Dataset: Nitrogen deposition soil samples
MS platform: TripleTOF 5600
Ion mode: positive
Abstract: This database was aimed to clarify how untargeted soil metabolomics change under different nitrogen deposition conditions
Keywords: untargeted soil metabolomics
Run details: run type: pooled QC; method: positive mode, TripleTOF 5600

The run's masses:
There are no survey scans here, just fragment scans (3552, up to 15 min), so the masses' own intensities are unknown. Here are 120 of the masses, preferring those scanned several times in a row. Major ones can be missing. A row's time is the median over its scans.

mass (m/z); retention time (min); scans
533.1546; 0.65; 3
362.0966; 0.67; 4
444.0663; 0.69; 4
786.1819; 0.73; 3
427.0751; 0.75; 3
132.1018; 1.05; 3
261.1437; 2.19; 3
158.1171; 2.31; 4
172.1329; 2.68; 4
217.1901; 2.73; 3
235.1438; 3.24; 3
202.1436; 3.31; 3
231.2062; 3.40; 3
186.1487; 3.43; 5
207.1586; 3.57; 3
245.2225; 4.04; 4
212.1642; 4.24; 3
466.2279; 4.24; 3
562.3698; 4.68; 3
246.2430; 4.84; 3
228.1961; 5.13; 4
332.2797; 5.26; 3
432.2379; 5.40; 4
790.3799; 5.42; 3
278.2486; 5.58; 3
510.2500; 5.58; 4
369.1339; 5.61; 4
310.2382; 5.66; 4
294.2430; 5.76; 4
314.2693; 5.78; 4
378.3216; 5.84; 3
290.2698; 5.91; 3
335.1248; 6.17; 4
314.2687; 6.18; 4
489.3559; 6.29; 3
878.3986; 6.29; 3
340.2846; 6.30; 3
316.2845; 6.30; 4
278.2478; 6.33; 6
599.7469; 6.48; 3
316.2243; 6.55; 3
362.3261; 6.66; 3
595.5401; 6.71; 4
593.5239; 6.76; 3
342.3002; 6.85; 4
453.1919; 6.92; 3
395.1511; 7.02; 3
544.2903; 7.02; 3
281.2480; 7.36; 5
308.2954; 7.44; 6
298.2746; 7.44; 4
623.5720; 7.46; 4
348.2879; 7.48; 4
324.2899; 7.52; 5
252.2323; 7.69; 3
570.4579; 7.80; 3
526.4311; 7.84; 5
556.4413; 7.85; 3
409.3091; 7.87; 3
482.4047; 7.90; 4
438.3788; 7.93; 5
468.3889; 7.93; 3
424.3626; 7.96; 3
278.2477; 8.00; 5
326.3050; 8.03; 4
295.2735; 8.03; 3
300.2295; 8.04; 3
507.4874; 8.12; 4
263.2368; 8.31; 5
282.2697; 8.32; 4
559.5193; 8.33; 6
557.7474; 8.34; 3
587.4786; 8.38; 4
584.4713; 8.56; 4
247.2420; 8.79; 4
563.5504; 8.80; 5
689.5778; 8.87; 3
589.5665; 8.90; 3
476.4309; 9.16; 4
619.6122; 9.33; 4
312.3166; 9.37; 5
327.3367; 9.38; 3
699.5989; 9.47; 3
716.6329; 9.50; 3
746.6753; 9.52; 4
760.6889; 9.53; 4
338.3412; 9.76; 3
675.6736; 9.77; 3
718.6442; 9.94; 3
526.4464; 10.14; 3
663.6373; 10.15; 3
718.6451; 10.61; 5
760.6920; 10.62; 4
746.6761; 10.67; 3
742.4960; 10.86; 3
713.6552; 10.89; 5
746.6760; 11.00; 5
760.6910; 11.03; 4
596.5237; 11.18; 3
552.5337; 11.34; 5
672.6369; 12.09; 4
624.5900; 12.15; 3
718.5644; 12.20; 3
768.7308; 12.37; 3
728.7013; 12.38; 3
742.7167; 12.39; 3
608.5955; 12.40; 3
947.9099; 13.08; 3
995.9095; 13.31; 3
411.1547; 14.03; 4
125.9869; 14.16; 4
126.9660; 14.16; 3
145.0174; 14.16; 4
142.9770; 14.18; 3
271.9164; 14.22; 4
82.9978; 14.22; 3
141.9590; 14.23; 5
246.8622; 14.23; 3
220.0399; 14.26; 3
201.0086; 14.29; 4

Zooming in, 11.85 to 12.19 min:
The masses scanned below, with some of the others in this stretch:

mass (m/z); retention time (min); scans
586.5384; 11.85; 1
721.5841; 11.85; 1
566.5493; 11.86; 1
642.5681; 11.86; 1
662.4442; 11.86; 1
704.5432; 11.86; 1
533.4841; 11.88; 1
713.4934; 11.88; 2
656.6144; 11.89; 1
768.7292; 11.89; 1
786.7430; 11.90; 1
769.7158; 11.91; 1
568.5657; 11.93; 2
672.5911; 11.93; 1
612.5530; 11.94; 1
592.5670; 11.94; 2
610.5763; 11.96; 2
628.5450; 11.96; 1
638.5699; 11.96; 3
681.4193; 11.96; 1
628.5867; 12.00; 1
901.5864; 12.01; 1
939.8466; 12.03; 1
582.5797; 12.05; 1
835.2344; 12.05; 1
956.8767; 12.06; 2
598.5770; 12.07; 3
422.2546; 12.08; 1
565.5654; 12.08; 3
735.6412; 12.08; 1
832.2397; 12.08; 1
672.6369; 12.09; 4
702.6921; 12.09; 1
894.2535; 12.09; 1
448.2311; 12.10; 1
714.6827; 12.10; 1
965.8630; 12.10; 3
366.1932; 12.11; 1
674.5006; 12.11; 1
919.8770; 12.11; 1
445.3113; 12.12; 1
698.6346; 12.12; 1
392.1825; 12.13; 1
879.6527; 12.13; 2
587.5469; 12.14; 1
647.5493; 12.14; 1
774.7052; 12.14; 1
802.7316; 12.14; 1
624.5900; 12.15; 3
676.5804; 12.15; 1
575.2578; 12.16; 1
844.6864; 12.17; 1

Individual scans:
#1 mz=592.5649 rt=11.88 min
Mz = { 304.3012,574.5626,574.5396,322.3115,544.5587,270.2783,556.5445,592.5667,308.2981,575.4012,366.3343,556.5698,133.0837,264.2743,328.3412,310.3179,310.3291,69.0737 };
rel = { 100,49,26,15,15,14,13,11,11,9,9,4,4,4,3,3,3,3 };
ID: Probably Cer 38:2;O2, C38H73NO3, as [M+H]+.
Assigned peaks: 270.2783 C17H36NO+; 304.3012 C21H38N+; 322.3115 C21H40NO+; 366.3343 C23H44NO2+; 556.5445 C38H70NO+ (2 H2O lost); 592.5667 precursor

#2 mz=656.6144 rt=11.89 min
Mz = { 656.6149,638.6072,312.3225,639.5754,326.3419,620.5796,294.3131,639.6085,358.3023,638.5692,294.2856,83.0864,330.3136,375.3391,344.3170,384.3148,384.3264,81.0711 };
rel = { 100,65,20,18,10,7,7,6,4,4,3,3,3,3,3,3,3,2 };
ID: Ion formula probably C40H82NO5+. A better scan would help confirm this.
Assigned peaks: 83.0864 C6H11+; 294.3131 C20H40N+; 326.3419 C21H44NO+; 344.3170 C20H42NO3+; 638.6072 C40H80NO4+ (H2O lost); 656.6149 precursor

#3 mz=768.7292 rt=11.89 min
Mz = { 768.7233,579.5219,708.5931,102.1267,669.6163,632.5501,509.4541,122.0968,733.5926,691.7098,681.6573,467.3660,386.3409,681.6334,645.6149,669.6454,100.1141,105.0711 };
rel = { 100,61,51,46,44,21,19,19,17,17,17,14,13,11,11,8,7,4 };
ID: By mass alone: 122.0968 C8H12N+, 102.1267 C6H16N+.

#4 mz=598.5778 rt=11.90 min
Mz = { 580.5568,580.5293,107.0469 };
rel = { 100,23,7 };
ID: Ion formula probably C37H76NO4+. Some main peaks are unassigned, so the spectrum may be mixed.

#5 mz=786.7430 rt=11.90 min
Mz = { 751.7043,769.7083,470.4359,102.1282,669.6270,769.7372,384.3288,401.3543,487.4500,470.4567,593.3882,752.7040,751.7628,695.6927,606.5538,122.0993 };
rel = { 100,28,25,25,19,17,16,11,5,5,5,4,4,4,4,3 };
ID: Mass differences fit H2O + NH3 to 751.7043. By mass alone: 102.1282 C6H16N+.

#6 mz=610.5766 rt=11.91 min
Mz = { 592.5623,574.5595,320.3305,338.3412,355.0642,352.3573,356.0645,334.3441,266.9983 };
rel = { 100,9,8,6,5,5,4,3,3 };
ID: The ion is C38H76NO4+.
Assigned peaks: 320.3305 C22H42N+; 338.3412 C22H44NO+; 352.3573 C23H46NO+; 574.5595 C38H72NO2+ (2 H2O lost); 592.5623 C38H74NO3+ (H2O lost)

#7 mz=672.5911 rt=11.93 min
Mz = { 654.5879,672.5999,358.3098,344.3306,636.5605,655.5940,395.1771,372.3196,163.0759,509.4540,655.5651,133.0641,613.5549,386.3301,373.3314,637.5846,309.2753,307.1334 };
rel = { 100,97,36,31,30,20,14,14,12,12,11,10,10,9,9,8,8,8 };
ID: A weak lead: Cer 43:5;O3, C43H77NO4, [M+H]+.
Assigned peaks: 133.0641 C9H9O+; 163.0759 C10H11O2+; 344.3306 C24H42N+; 358.3098 C24H40NO+; 373.3314 C22H45O4+; 386.3301 C22H44NO4+; 509.4540 C32H61O4+ (C11H17N lost); 613.5549 C41H73O3+ (C2H5NO lost); 654.5879 C43H76NO3+ (H2O lost); 655.5651 C43H75O4+ (NH3 lost); 672.5999 precursor

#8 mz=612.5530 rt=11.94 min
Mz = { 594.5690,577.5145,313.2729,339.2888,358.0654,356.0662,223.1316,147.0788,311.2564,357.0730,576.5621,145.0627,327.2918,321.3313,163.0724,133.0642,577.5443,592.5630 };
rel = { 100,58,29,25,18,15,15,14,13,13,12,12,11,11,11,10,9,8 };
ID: Lipid: DG 34:1 (C37H70O5, [M+NH4]+). Sum composition; the individual chains are not resolved.
Assigned peaks: 133.0642 C9H9O+; 223.1316 C13H19O3+; 311.2564 C19H35O3+; 313.2729 C19H37O3+; 327.2918 C20H39O3+; 339.2888 C21H39O3+; 577.5145 C37H69O4+ (H2O + NH3 lost)

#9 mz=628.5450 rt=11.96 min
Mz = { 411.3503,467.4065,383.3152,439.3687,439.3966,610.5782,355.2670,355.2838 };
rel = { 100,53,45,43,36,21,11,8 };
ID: Ion formula probably C37H74NO6+. A better scan would help confirm this.
Assigned peaks: 355.2838 C21H39O4+; 383.3152 C23H43O4+; 411.3503 C25H47O4+; 467.4065 C29H55O4+ (C8H19NO2 lost)

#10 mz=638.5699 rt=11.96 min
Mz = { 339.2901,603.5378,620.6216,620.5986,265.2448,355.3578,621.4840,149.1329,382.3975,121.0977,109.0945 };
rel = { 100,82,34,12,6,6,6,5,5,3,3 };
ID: DG 18:1_18:1, C39H72O5, [M+NH4]+; diacylglycerol by its class-specific fragments.
Assigned peaks: 149.1329 C11H17+; 339.2901 C21H39O3+; 355.3578 C23H47O2+; 603.5378 C39H71O4+ (H2O + NH3 lost)

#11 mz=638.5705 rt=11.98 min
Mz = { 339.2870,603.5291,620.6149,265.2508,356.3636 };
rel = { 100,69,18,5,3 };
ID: [M+NH4]+ of DG 18:1_18:1, C39H72O5 (rule-based lipid annotation).
Assigned peaks: 265.2508 C18H33O+; 339.2870 C21H39O3+

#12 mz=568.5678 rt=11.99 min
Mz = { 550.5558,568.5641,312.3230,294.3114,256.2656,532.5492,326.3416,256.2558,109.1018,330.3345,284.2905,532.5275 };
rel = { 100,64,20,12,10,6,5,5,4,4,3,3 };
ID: Ion C36H74NO3+, likely [M+H]+ of C36H73NO3; structure open.
Assigned peaks: 109.1018 C8H13+; 256.2656 C16H34NO+; 326.3416 C21H44NO+; 532.5492 C36H70NO+ (2 H2O lost); 550.5558 C36H72NO2+ (H2O lost); 568.5641 precursor

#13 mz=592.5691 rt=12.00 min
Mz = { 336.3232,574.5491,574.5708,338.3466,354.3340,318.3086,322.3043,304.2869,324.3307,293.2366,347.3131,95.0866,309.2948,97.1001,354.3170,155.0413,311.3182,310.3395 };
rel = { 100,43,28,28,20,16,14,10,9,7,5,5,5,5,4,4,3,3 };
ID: Probably Cer 38:2;O2, C38H73NO3, as [M+H]+. A better scan would help confirm this.
Assigned peaks: 95.0866 C7H11+; 97.1001 C7H13+; 304.2869 C17H38NO3+; 336.3232 C22H42NO+; 354.3340 C22H44NO2+

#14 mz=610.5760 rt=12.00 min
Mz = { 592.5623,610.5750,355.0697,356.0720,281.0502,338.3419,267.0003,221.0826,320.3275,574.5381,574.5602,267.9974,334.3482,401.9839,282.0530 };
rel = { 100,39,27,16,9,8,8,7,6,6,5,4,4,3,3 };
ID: Ion C38H76NO4+, likely [M+H]+ of C38H75NO4; structure open.
Assigned peaks: 334.3482 C23H44N+; 338.3419 C22H44NO+; 574.5602 C38H72NO2+ (2 H2O lost); 592.5623 C38H74NO3+ (H2O lost); 610.5750 precursor

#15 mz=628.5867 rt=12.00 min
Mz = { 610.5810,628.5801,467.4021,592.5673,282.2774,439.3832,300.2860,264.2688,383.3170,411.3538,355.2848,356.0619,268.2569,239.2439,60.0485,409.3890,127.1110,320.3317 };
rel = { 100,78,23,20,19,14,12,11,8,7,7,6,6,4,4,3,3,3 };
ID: Tentative formulas, best first: C38H78NO5+, score 0.56. If C38H78NO5+: assigned product ions: 610.5810 C38H76NO4+, 592.5673 C38H74NO3+, 282.2774 C18H36NO+, 264.2688 C18H34N+. Mass differences fit 2 H2O to 592.5673.

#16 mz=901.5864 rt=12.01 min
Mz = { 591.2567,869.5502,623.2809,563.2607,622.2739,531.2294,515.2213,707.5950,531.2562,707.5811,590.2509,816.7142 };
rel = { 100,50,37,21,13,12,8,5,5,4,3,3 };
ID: Ion formula probably C56H77N4O6+. Class: Tetrapyrroles and derivatives.
Assigned peaks: 563.2607 C34H35N4O4+; 591.2567 C35H35N4O5+

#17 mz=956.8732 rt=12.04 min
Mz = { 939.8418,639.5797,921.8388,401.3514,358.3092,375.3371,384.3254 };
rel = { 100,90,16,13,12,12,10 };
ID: Mass differences fit NH3 to 939.8418, H2O + NH3 to 921.8388.

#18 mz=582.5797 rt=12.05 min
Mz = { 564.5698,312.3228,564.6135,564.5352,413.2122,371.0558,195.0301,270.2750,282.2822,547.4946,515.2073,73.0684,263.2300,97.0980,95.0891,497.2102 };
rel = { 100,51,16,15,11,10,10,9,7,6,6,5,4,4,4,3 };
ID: Lipid Cer 37:0;O2 (C37H75NO3, [M+H]+); chains and positions are not fixed.

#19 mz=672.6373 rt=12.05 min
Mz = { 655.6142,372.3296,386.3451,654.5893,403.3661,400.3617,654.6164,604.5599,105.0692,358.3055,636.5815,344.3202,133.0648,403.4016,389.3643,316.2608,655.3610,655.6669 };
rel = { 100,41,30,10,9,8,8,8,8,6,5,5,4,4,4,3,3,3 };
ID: Tentative formulas, best first: C43H82N3O2+, score 0.58. If C43H82N3O2+: assigned product ions: 655.6142 C43H79N2O2+, 403.3661 C26H47N2O+, 386.3451 C26H44NO+, 372.3296 C25H42NO+, 133.0648 C9H9O+, 105.0692 C8H9+. Mass differences fit NH3 to 655.6142.

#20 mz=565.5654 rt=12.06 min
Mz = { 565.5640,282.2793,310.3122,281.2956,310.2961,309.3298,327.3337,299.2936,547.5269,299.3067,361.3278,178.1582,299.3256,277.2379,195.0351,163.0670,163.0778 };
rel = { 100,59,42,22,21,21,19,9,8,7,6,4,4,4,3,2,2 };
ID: Likely N-[2-(hexadecanoylamino)ethyl]octadecanamide, CCCCCCCCCCCCCCCCCC(=O)NCCNC(=O)CCCCCCCCCCCCCCC or a close isomer (C36H72N2O2, [M+H]+).
Assigned peaks: 178.1582 C12H20N+; 281.2956 C18H37N2+; 282.2793 C18H36NO+; 299.2936 C19H39O2+; 299.3067 C18H39N2O+; 310.3122 C20H40NO+; 565.5640 precursor

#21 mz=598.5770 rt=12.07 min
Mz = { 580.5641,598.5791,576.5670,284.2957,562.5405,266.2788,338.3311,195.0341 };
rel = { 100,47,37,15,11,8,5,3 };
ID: Ion C37H76NO4+, likely [M+H]+ of C37H75NO4; structure open. A better scan would help confirm this.
Assigned peaks: 284.2957 C18H38NO+; 580.5641 C37H74NO3+ (H2O lost); 598.5791 precursor

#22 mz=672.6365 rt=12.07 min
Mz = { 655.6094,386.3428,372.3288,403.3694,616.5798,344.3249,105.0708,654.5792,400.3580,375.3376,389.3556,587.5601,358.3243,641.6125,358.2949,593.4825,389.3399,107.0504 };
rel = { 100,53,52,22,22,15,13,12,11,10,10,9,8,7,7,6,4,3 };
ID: Tentative formulas, best first: C43H82N3O2+, score 0.52. If C43H82N3O2+: assigned product ions: 655.6094 C43H79N2O2+, 616.5798 C39H74N3O2+, 403.3694 C26H47N2O+, 400.3580 C27H46NO+, 389.3556 C25H45N2O+, 389.3399 C26H45O2+, 386.3428 C26H44NO+, 375.3376 C24H43N2O+, 372.3288 C25H42NO+, 358.3243 C23H40N3+, 344.3249 C19H42N3O2+, 105.0708 C8H9+. Mass differences fit NH3 to 655.6094.

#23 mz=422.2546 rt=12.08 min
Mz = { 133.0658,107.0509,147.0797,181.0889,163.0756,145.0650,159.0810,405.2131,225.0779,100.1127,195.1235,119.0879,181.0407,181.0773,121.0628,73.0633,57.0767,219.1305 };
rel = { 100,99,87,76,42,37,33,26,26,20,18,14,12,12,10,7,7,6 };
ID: The ion is C23H36NO6+.
Assigned peaks: 73.0633 C4H9O+; 133.0658 C9H9O+; 145.0650 C10H9O+; 147.0797 C10H11O+; 159.0810 C11H11O+; 163.0756 C10H11O2+; 195.1235 C8H19O5+

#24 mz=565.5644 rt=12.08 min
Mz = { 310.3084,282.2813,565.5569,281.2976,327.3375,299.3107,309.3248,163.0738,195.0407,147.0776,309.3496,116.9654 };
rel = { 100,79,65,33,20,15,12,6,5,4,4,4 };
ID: Tentative formulas, best first: C36H73N2O2+, score 0.41.

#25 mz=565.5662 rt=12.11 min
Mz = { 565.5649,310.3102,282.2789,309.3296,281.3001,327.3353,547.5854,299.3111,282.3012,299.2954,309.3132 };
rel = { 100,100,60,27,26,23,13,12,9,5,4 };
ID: Likely N-[2-(hexadecanoylamino)ethyl]octadecanamide, CCCCCCCCCCCCCCCCCC(=O)NCCNC(=O)CCCCCCCCCCCCCCC or a close isomer (C36H72N2O2, [M+H]+).
Assigned peaks: 282.2789 C18H36NO+; 299.2954 C19H39O2+; 309.3132 C21H41O+; 309.3296 C20H41N2+; 310.3102 C20H40NO+; 327.3353 C20H43N2O+; 565.5649 precursor

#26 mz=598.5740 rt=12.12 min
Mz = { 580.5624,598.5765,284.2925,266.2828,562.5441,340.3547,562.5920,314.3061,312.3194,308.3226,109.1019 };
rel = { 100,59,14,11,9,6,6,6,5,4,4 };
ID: Ion C37H76NO4+, likely [M+H]+ of C37H75NO4; structure open. Class: Sphingolipids.
Assigned peaks: 266.2828 C18H36N+; 284.2925 C18H38NO+; 314.3061 C19H40NO2+; 340.3547 C22H46NO+; 580.5624 C37H74NO3+ (H2O lost); 598.5765 precursor

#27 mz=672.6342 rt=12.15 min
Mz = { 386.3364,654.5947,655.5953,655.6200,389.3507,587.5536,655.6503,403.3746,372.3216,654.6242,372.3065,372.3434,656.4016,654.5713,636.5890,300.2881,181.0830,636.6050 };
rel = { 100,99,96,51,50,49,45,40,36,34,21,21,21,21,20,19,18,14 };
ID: Mass differences fit H2O to 654.6242.

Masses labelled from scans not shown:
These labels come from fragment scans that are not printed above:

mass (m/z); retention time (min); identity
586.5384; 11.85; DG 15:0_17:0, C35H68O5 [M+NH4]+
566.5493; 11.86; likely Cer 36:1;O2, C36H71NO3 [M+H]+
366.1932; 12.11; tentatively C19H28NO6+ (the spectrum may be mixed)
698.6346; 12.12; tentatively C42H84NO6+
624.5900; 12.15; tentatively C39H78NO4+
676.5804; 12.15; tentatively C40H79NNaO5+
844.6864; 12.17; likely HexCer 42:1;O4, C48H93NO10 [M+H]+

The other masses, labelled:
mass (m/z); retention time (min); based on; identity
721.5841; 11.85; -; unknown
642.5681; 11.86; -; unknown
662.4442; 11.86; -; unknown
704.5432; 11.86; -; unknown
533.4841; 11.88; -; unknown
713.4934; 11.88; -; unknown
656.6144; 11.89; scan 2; tentatively C40H82NO5+
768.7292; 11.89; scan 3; unknown
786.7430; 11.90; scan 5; unknown
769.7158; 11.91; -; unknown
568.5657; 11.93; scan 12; probably C36H73NO3 [M+H]+
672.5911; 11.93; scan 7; tentatively Cer 43:5;O3, C43H77NO4 [M+H]+
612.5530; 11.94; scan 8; DG 34:1, C37H70O5 [M+NH4]+
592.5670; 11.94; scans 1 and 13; likely Cer 38:2;O2, C38H73NO3 [M+H]+
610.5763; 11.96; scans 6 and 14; probably C38H75NO4 [M+H]+
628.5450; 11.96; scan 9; tentatively C37H74NO6+
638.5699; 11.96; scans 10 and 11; DG 18:1_18:1, C39H72O5 [M+NH4]+
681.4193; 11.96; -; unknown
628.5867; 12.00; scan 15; unknown
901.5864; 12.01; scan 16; tentatively C56H77N4O6+
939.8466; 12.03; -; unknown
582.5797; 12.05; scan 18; likely Cer 37:0;O2, C37H75NO3 [M+H]+
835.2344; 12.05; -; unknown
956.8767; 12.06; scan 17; unknown
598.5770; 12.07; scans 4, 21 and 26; probably C37H75NO4 [M+H]+
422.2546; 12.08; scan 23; C23H36NO6+
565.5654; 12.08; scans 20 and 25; likely N-[2-(hexadecanoylamino)ethyl]octadecanamide or an isomer, C36H72N2O2 [M+H]+, usually a lab contaminant
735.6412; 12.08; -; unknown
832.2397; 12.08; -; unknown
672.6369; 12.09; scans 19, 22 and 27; unknown
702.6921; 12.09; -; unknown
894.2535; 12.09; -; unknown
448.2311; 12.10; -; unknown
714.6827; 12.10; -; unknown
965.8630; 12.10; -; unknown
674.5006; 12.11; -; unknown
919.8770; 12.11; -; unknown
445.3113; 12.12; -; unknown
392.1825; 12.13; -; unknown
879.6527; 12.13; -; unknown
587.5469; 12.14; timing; probably [M+Na]+ of the molecule that gives 565.5654 (likely N-[2-(hexadecanoylamino)ethyl]octadecanamide or an isomer), usually a lab contaminant
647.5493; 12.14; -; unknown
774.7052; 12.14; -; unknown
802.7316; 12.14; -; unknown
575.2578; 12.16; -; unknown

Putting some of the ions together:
- At 12.08 min, 2 masses probably come from one molecule, likely N-[2-(hexadecanoylamino)ethyl]octadecanamide or an isomer (C36H72N2O2), usually a lab contaminant: 565.5654 [M+H]+ and 587.5469 [M+Na]+.